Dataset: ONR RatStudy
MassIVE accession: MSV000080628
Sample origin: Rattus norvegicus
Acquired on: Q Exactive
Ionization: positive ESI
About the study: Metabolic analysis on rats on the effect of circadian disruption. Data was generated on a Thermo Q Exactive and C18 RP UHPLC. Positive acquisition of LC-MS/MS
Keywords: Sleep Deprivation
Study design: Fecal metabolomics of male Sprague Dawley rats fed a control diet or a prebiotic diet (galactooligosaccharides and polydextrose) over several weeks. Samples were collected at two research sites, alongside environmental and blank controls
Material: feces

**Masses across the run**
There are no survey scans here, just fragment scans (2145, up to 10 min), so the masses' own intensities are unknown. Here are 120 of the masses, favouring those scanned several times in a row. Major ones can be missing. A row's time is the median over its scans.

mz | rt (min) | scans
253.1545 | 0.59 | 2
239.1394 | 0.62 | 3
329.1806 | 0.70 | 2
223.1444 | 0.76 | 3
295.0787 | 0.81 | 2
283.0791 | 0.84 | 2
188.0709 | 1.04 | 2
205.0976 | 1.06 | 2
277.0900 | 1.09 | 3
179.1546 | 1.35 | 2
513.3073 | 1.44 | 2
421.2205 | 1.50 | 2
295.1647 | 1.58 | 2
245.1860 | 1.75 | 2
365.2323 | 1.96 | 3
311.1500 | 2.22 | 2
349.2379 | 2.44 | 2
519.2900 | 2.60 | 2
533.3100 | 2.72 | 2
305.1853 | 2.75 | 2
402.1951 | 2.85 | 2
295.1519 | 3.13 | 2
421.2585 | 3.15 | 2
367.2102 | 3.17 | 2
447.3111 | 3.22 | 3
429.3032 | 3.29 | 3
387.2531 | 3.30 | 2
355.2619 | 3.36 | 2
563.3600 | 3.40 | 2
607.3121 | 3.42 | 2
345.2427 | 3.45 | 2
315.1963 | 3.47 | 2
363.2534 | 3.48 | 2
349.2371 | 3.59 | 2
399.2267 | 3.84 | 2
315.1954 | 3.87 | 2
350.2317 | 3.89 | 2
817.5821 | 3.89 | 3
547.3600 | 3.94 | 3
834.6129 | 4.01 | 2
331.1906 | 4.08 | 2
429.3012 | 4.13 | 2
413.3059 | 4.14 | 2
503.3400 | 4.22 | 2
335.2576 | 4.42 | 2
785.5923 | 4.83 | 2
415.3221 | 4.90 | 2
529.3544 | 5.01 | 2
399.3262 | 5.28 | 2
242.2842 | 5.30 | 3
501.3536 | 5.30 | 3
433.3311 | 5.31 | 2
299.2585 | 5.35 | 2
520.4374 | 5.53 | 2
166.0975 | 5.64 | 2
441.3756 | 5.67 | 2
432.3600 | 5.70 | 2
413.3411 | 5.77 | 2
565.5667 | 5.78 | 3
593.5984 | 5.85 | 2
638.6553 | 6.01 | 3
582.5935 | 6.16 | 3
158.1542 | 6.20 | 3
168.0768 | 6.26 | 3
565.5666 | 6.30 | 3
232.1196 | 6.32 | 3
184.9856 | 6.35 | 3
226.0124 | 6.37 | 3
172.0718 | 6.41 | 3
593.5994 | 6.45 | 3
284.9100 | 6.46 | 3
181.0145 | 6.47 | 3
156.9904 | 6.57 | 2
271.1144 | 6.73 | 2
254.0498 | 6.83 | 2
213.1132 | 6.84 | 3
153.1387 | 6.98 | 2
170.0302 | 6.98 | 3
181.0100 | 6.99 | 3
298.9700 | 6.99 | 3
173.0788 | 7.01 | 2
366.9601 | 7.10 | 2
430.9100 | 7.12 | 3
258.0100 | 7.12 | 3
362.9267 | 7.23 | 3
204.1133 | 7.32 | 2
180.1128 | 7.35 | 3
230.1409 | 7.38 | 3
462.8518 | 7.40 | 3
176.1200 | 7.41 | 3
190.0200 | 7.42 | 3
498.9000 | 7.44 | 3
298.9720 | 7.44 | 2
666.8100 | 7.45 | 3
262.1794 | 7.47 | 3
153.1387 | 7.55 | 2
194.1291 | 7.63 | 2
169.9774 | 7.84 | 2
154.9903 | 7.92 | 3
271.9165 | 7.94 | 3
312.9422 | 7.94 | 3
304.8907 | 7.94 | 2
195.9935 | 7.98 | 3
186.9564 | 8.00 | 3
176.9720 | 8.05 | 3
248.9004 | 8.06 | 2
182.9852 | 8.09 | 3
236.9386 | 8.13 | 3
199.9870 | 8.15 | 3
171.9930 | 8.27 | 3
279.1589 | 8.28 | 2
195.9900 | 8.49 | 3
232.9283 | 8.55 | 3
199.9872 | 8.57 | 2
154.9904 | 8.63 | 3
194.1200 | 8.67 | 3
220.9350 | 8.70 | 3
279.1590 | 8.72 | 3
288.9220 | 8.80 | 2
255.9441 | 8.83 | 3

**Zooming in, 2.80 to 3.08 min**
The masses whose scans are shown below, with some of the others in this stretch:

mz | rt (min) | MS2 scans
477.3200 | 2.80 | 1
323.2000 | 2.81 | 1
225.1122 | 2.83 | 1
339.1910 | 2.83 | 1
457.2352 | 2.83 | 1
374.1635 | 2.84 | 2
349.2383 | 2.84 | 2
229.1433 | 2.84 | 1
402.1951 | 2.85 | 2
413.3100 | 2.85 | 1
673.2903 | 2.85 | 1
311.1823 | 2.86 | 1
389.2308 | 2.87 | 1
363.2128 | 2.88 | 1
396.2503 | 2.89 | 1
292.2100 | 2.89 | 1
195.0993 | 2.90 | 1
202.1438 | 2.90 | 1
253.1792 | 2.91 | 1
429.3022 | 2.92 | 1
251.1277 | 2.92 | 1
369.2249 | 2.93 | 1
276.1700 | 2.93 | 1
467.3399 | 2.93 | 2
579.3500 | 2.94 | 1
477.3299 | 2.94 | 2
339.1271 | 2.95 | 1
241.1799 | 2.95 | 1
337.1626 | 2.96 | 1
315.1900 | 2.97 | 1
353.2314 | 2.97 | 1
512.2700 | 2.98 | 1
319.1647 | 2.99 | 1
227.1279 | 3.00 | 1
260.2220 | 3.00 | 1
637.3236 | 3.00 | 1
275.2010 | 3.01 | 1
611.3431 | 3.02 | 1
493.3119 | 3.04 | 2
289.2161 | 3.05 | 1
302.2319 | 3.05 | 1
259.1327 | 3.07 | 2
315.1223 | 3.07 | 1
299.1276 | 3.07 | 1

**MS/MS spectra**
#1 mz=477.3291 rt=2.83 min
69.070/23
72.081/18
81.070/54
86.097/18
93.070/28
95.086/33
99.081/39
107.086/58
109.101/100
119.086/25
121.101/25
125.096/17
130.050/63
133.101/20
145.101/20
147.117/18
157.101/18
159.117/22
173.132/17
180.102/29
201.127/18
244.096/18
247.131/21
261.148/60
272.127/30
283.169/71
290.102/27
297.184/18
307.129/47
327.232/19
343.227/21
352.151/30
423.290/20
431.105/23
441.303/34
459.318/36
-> Losses from the precursor: H2O to 459.318. Low-mass fragments fit 173.132 C13H17+, 159.117 C12H15+, 157.101 C12H13+, 147.117 C11H15+, 145.101 C11H13+, 133.101 C10H13+, 130.050 C5H8NO3+, 119.086 C9H11+, 109.101 C8H13+, 107.086 C8H11+, 95.086 C7H11+, 93.070 C7H9+, 86.097 C5H12N+, 81.070 C6H9+, 72.081 C4H10N+, 69.070 C5H9+.

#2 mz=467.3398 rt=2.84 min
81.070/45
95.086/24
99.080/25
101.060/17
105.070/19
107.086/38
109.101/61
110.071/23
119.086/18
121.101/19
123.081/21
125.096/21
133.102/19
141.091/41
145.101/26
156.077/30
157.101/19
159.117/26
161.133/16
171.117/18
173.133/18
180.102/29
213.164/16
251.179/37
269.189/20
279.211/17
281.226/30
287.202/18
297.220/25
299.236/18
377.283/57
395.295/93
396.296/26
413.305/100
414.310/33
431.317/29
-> C27H47O6+; most likely C27H46O6 as [M+H]+. No structure assigned. Estimated probability 0.94. Class: Steroids and steroid derivatives.
Annotated peaks: 81.070: C6H9+ | 95.086: C7H11+ | 99.080: C6H11O+ | 101.060: C5H9O2+ | 105.070: C8H9+ | 107.086: C8H11+ | 109.101: C8H13+ | 119.086: C9H11+ | 123.081: C8H11O+ | 125.096: C8H13O+ | 133.102: C10H13+ | 141.091: C8H13O2+ | 145.101: C11H13+ | 157.101: C12H13+ | 159.117: C12H15+ | 161.133: C12H17+ | 171.117: C13H15+ | 173.133: C13H17+ | 213.164: C16H21+ | 251.179: C19H23+ | 377.283: C27H37O+ | 395.295: C27H39O2+ | 413.305: C27H41O3+ (3 H2O lost) | 431.317: C27H43O4+ (2 H2O lost)

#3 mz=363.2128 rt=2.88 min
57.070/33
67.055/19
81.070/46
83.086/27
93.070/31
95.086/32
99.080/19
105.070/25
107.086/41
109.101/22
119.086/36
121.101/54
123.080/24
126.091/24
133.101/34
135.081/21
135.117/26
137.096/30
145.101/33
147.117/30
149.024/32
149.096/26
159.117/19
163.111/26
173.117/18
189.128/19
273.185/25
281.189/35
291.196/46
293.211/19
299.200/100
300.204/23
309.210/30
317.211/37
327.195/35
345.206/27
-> Low-mass fragments fit 159.117 C12H15+, 149.096 C10H13O+, 147.117 C11H15+, 145.101 C11H13+, 135.117 C10H15+, 133.101 C10H13+, 119.086 C9H11+, 109.101 C8H13+, 107.086 C8H11+, 105.070 C8H9+, 95.086 C7H11+, 93.070 C7H9+, 83.086 C6H11+, 81.070 C6H9+, 67.055 C5H7+, 57.070 C4H9+.

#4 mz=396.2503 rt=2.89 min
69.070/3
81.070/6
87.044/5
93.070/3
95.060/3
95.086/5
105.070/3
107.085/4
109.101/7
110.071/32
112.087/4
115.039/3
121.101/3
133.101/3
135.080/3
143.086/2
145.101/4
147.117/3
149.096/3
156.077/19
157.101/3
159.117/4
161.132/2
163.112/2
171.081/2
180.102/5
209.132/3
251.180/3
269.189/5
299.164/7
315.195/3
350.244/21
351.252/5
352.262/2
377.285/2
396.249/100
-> C20H34N3O5+; most likely C20H33N3O5 as [M+H]+. No structure assigned. Estimated probability 0.90. Class: Carboxylic acids and derivatives.
Structure candidates for C20H33N3O5 [M+H]+, most likely first: O=C(O)CCCCCCCCCCCCC(=O)NC(Cc1cnc[nH]1)C(=O)O (in silico), p=15% | CCCCCCCCCCOC(=O)CCC(=O)NC(Cc1cnc[nH]1)C(=O)O (in silico), p=3% | not listed, p=82%
Annotated peaks: 69.070: C5H9+ | 81.070: C6H9+ | 87.044: C4H7O2+ | 93.070: C7H9+ | 95.060: C5H7N2+ | 95.086: C7H11+ | 105.070: C8H9+ | 107.085: C8H11+ | 109.101: C8H13+ | 110.071: C5H8N3+ | 112.087: C5H10N3+ | 115.039: C5H7O3+ | 133.101: C10H13+ | 135.080: C9H11O+ | 143.086: C11H11+ | 145.101: C11H13+ | 147.117: C11H15+ | 149.096: C10H13O+ | 156.077: C6H10N3O2+ | 157.101: C12H13+ | 159.117: C12H15+ | 161.132: C12H17+ | 163.112: C11H15O+ | 171.081: C12H11O+ | 180.102: C10H14NO2+ | 209.132: C16H17+ | 251.180: C19H23+ | 299.164: C19H23O3+ | 350.244: C19H32N3O3+ (CH2O2 lost) | 351.252: C19H33N3O3+• | 352.262: C19H34N3O3+ (CO2 lost) | 396.249: precursor

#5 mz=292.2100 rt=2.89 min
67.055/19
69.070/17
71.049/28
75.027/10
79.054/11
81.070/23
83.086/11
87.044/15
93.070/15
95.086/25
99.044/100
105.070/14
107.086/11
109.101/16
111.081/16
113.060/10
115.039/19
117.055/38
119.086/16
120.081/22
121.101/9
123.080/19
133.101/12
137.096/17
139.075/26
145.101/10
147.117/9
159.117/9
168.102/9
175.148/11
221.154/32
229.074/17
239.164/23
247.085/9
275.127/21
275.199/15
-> Composition C14H30NO5+; not identified further. Estimated probability 1.00.
Annotated peaks: 67.055: C5H7+ | 69.070: C5H9+ | 71.049: C4H7O+ | 79.054: C6H7+ | 81.070: C6H9+ | 83.086: C6H11+ | 87.044: C4H7O2+ | 93.070: C7H9+ | 95.086: C7H11+ | 99.044: C5H7O2+ | 105.070: C8H9+ | 107.086: C8H11+ | 109.101: C8H13+ | 111.081: C7H11O+ | 113.060: C6H9O2+ | 115.039: C5H7O3+ | 117.055: C5H9O3+ | 119.086: C9H11+ | 123.080: C8H11O+ | 133.101: C10H13+ | 137.096: C9H13O+ | 139.075: C8H11O2+ | 145.101: C11H13+ | 147.117: C11H15+ | 159.117: C12H15+ | 175.148: C13H19+ | 221.154: C14H21O2+ | 239.164: C14H23O3+ (2 H2O + NH3 lost)

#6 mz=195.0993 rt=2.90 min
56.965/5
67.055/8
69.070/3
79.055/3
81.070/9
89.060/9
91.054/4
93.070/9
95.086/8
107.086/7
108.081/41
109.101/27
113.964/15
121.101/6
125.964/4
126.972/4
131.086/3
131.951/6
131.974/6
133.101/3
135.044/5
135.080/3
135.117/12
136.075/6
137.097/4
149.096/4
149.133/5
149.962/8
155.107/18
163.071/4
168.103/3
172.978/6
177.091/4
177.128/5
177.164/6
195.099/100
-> Tentative composition C9H16NaO3+. The call may need more than this one scan.

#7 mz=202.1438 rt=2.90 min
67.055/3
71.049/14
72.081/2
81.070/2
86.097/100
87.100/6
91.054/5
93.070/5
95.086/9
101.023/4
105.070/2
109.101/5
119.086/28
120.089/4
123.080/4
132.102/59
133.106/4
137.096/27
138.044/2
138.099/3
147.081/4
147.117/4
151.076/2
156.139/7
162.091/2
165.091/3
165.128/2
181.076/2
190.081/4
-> C10H20NO3+; most likely C10H19NO3 as [M+H]+. No structure assigned. Estimated probability 0.92. Class: Carboxylic acids and derivatives.
Annotated peaks: 71.049: C4H7O+ | 86.097: C5H12N+ | 91.054: C7H7+ | 93.070: C7H9+ | 95.086: C7H11+ | 109.101: C8H13+ (C2H7NO3 lost) | 119.086: C9H11+ | 132.102: C6H14NO2+ (C4H6O lost) | 137.096: C9H13O+ | 156.139: C9H18NO+ (CH2O2 lost)

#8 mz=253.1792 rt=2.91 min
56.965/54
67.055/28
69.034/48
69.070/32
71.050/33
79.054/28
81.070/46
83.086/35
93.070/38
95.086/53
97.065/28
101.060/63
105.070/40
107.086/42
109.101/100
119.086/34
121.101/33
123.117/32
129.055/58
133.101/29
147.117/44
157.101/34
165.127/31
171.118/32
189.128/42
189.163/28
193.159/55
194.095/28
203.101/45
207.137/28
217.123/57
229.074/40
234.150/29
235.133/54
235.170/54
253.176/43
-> Composition C15H25O3+; not identified further. Estimated probability 0.99.
Annotated peaks: 67.055: C5H7+ | 69.034: C4H5O+ | 69.070: C5H9+ | 71.050: C4H7O+ | 79.054: C6H7+ | 81.070: C6H9+ | 83.086: C6H11+ | 93.070: C7H9+ | 95.086: C7H11+ | 97.065: C6H9O+ | 101.060: C5H9O2+ | 105.070: C8H9+ | 107.086: C8H11+ | 109.101: C8H13+ | 119.086: C9H11+ | 123.117: C9H15+ | 129.055: C6H9O3+ | 133.101: C10H13+ | 147.117: C11H15+ | 157.101: C12H13+ | 165.127: C11H17O+ (C4H8O2 lost) | 171.118: C13H15+ | 189.128: C13H17O+ | 189.163: C14H21+ (CH2O2 + H2O lost) | 193.159: C13H21O+ (C2H4O2 lost) | 207.137: C13H19O2+ (C2H6O lost) | 235.170: C15H23O2+ (H2O lost)

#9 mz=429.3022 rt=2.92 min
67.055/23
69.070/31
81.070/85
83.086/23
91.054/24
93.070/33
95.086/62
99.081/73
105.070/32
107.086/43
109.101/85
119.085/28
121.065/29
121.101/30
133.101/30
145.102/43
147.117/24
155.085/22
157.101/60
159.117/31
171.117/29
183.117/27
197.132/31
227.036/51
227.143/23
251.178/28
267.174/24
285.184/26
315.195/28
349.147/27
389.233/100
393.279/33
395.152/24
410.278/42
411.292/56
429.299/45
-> Tentative composition C27H41O4+. Estimated probability 0.78.
Annotated peaks: 67.055: C5H7+ | 69.070: C5H9+ | 81.070: C6H9+ | 83.086: C6H11+ | 91.054: C7H7+ | 93.070: C7H9+ | 95.086: C7H11+ | 99.081: C6H11O+ | 105.070: C8H9+ | 107.086: C8H11+ | 109.101: C8H13+ | 119.085: C9H11+ | 121.065: C8H9O+ | 133.101: C10H13+ | 145.102: C11H13+ | 147.117: C11H15+ | 155.085: C12H11+ | 157.101: C12H13+ | 159.117: C12H15+ | 171.117: C13H15+ | 183.117: C14H15+ | 197.132: C15H17+ | 227.143: C16H19O+ | 251.178: C19H23+ | 267.174: C19H23O+ | 285.184: C19H25O2+ | 315.195: C20H27O3+ | 393.279: C27H37O2+ (2 H2O lost) | 411.292: C27H39O3+ (H2O lost) | 429.299: precursor

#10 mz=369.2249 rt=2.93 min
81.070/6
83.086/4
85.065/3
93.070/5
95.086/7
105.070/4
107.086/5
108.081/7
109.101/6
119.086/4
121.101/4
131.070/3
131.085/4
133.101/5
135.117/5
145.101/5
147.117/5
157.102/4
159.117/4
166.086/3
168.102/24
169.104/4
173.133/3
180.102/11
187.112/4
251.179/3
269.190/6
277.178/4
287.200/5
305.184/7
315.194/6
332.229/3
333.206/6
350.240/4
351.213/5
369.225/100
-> Tentative composition C18H34NaO6+. The call may need more than this one scan. Estimated probability 0.60.
Annotated peaks: 81.070: C6H9+ | 83.086: C6H11+ | 85.065: C5H9O+ | 93.070: C7H9+ | 95.086: C7H11+ | 105.070: C8H9+ | 107.086: C8H11+ | 109.101: C8H13+ | 119.086: C9H11+ | 131.070: C6H11O3+ | 131.085: C10H11+ | 133.101: C10H13+ | 135.117: C10H15+ | 145.101: C11H13+ | 147.117: C11H15+ | 157.102: C12H13+ | 159.117: C12H15+ | 173.133: C13H17+ | 187.112: C13H15O+ | 351.213: C18H32NaO5+ (H2O lost) | 369.225: precursor

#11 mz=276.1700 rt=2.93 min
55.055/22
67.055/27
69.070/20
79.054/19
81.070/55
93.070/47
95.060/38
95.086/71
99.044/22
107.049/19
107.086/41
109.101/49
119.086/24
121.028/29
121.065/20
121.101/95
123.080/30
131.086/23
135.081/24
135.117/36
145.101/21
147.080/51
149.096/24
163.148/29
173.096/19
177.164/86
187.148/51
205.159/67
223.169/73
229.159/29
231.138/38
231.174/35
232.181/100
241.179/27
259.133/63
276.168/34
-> Losses from the precursor: CO2 to 232.181. Low-mass fragments fit 163.148 C12H19+, 145.101 C11H13+, 135.117 C10H15+, 131.086 C10H11+, 119.086 C9H11+, 109.101 C8H13+, 107.086 C8H11+, 95.086 C7H11+, 95.060 C5H7N2+, 93.070 C7H9+, 81.070 C6H9+, 79.054 C6H7+, 69.070 C5H9+, 67.055 C5H7+, 55.055 C4H7+. Tentative formulas, best first: C15H22N3O2+, score 0.26.

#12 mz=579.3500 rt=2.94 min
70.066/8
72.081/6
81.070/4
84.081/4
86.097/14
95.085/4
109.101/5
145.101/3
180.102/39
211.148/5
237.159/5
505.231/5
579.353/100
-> Low-mass fragments fit 145.101 C11H13+, 109.101 C8H13+, 95.085 C7H11+, 86.097 C5H12N+, 84.081 C5H10N+, 81.070 C6H9+, 72.081 C4H10N+, 70.066 C4H8N+.

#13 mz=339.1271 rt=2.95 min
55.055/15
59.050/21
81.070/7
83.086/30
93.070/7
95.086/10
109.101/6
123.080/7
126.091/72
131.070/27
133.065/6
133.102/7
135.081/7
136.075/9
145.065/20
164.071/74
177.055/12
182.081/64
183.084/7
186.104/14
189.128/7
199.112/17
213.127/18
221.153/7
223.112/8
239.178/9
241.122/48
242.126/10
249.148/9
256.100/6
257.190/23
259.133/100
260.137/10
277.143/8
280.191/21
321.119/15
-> Low-mass fragments fit 133.102 C10H13+, 109.101 C8H13+, 95.086 C7H11+, 93.070 C7H9+, 83.086 C6H11+, 81.070 C6H9+, 59.050 C3H7O+, 55.055 C4H7+.

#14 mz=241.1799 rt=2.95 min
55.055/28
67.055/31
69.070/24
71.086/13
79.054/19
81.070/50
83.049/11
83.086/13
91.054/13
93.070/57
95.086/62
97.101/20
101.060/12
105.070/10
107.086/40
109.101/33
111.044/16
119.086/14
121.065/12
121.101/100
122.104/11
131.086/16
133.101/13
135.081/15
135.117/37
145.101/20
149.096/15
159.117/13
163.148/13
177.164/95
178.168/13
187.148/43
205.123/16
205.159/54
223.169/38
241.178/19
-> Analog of 2-(7-hydroxy-6-methyloctyl)-2H-furan-5-one (CC(O)C(C)CCCCCC1C=CC(=O)O1); mass difference +14.0157, +CH2. So [M+H]+ of C14H24O3. Reads as one more CH2 (methylated form or homolog). The link is tentative.
Annotated peaks: 55.055: C4H7+ | 67.055: C5H7+ | 69.070: C5H9+ | 71.086: C5H11+ | 79.054: C6H7+ | 81.070: C6H9+ | 83.086: C6H11+ | 91.054: C7H7+ | 93.070: C7H9+ | 95.086: C7H11+ | 97.101: C7H13+ | 105.070: C8H9+ | 107.086: C8H11+ | 109.101: C8H13+ | 111.044: C6H7O2+ | 119.086: C9H11+ | 121.065: C8H9O+ | 131.086: C10H11+ | 135.117: C10H15+ | 145.101: C11H13+ | 159.117: C12H15+ | 163.148: C12H19+ (C2H6O3 lost) | 177.164: C13H21+ (CH2O2 + H2O lost) | 187.148: C14H19+ (3 H2O lost) | 205.159: C14H21O+ (2 H2O lost) | 223.169: C14H23O2+ (H2O lost) | 241.178: precursor

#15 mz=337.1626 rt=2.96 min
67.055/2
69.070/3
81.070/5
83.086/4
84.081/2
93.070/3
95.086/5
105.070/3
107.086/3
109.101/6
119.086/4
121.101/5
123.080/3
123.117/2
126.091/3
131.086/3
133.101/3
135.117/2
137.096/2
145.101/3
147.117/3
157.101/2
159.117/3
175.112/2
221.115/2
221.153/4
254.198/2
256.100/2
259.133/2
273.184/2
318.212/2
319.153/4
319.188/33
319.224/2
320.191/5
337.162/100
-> C16H26NaO6+; most likely C16H26O6 as [M+Na]+. No structure assigned. Estimated probability 0.93.
Annotated peaks: 67.055: C5H7+ | 69.070: C5H9+ | 81.070: C6H9+ | 83.086: C6H11+ | 93.070: C7H9+ | 95.086: C7H11+ | 105.070: C8H9+ | 107.086: C8H11+ | 109.101: C8H13+ | 119.086: C9H11+ | 123.080: C8H11O+ | 123.117: C9H15+ | 131.086: C10H11+ | 133.101: C10H13+ | 135.117: C10H15+ | 137.096: C9H13O+ | 145.101: C11H13+ | 147.117: C11H15+ | 157.101: C12H13+ | 159.117: C12H15+ | 175.112: C12H15O+ | 221.115: C11H18NaO3+ | 259.133: C16H19O3+ | 319.153: C16H24NaO5+ (H2O lost) | 337.162: precursor

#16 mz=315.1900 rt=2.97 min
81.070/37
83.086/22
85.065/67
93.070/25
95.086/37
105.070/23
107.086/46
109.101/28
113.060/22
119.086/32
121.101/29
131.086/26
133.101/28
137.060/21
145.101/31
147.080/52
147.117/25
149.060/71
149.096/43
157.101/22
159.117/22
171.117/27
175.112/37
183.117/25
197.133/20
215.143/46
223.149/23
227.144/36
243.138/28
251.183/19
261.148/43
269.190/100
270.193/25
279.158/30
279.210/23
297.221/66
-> Low-mass fragments fit 171.117 C13H15+, 159.117 C12H15+, 157.101 C12H13+, 147.117 C11H15+, 145.101 C11H13+, 133.101 C10H13+, 131.086 C10H11+, 119.086 C9H11+, 109.101 C8H13+, 107.086 C8H11+, 105.070 C8H9+, 95.086 C7H11+, 93.070 C7H9+, 83.086 C6H11+, 81.070 C6H9+.

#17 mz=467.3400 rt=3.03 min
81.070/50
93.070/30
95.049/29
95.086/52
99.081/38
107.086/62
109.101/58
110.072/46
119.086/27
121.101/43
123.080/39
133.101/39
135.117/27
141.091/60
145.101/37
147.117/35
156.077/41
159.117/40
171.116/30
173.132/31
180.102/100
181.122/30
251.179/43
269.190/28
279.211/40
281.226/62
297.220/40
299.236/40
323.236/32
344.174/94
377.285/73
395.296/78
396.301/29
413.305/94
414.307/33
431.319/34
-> C27H47O6+; most likely C27H46O6 as [M+H]+. No structure assigned. Estimated probability 0.92. Class: Steroids and steroid derivatives.
Annotated peaks: 81.070: C6H9+ | 93.070: C7H9+ | 95.049: C6H7O+ | 95.086: C7H11+ | 99.081: C6H11O+ | 107.086: C8H11+ | 109.101: C8H13+ | 119.086: C9H11+ | 123.080: C8H11O+ | 133.101: C10H13+ | 135.117: C10H15+ | 141.091: C8H13O2+ | 145.101: C11H13+ | 147.117: C11H15+ | 159.117: C12H15+ | 171.116: C13H15+ | 173.132: C13H17+ | 181.122: C11H17O2+ | 251.179: C19H23+ | 377.285: C27H37O+ | 395.296: C27H39O2+ | 413.305: C27H41O3+ (3 H2O lost) | 431.319: C27H43O4+ (2 H2O lost)

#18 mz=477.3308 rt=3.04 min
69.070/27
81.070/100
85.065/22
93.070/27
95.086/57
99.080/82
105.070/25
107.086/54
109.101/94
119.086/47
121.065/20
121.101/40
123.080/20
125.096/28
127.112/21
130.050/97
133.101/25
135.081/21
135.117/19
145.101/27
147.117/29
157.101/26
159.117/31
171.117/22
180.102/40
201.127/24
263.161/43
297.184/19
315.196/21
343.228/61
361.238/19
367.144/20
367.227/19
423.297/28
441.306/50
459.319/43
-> Losses from the precursor: H2O to 459.319. Low-mass fragments fit 171.117 C13H15+, 159.117 C12H15+, 157.101 C12H13+, 147.117 C11H15+, 145.101 C11H13+, 135.117 C10H15+, 133.101 C10H13+, 130.050 C5H8NO3+, 119.086 C9H11+, 109.101 C8H13+, 107.086 C8H11+, 105.070 C8H9+, 95.086 C7H11+, 93.070 C7H9+, 81.070 C6H9+, 69.070 C5H9+. Tentative formulas, best first: C27H45N2O5+, score 0.47.

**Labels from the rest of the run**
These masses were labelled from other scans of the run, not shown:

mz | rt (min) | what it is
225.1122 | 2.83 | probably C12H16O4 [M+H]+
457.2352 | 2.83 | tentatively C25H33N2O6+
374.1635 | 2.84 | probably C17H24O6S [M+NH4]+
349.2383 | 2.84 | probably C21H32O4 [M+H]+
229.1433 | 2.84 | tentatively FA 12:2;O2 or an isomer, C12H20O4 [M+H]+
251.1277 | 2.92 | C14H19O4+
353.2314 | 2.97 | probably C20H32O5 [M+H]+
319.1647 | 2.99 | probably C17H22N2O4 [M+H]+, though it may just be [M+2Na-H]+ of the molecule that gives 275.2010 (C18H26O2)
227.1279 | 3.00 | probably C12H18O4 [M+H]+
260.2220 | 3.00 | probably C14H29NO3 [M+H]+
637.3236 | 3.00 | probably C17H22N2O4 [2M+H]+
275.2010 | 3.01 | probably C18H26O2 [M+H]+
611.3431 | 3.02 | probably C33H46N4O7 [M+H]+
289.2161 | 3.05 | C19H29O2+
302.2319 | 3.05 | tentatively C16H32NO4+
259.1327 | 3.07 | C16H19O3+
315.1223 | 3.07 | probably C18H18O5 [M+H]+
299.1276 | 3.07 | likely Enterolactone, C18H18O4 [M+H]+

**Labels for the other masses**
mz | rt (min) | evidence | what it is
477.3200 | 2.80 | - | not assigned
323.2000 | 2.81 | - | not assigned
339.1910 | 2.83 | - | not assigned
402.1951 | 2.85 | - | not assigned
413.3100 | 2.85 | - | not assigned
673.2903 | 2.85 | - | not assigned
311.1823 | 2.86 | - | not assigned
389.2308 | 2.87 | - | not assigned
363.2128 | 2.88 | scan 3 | not assigned
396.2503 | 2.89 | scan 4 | probably C20H33N3O5 [M+H]+
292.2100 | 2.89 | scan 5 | C14H30NO5+
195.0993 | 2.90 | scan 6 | tentatively C9H16NaO3+
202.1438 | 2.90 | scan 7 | probably C10H19NO3 [M+H]+
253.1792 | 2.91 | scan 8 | C15H25O3+
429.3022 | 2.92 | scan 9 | tentatively C27H41O4+
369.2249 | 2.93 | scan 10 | tentatively C18H34NaO6+
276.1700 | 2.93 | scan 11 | not assigned
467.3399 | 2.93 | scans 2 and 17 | probably C27H46O6 [M+H]+
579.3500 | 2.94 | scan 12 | not assigned
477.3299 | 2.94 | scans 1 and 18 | not assigned
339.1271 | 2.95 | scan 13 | not assigned
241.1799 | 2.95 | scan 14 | probably C14H24O3 [M+H]+
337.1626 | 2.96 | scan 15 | probably C16H26O6 [M+Na]+
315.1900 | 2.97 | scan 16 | not assigned
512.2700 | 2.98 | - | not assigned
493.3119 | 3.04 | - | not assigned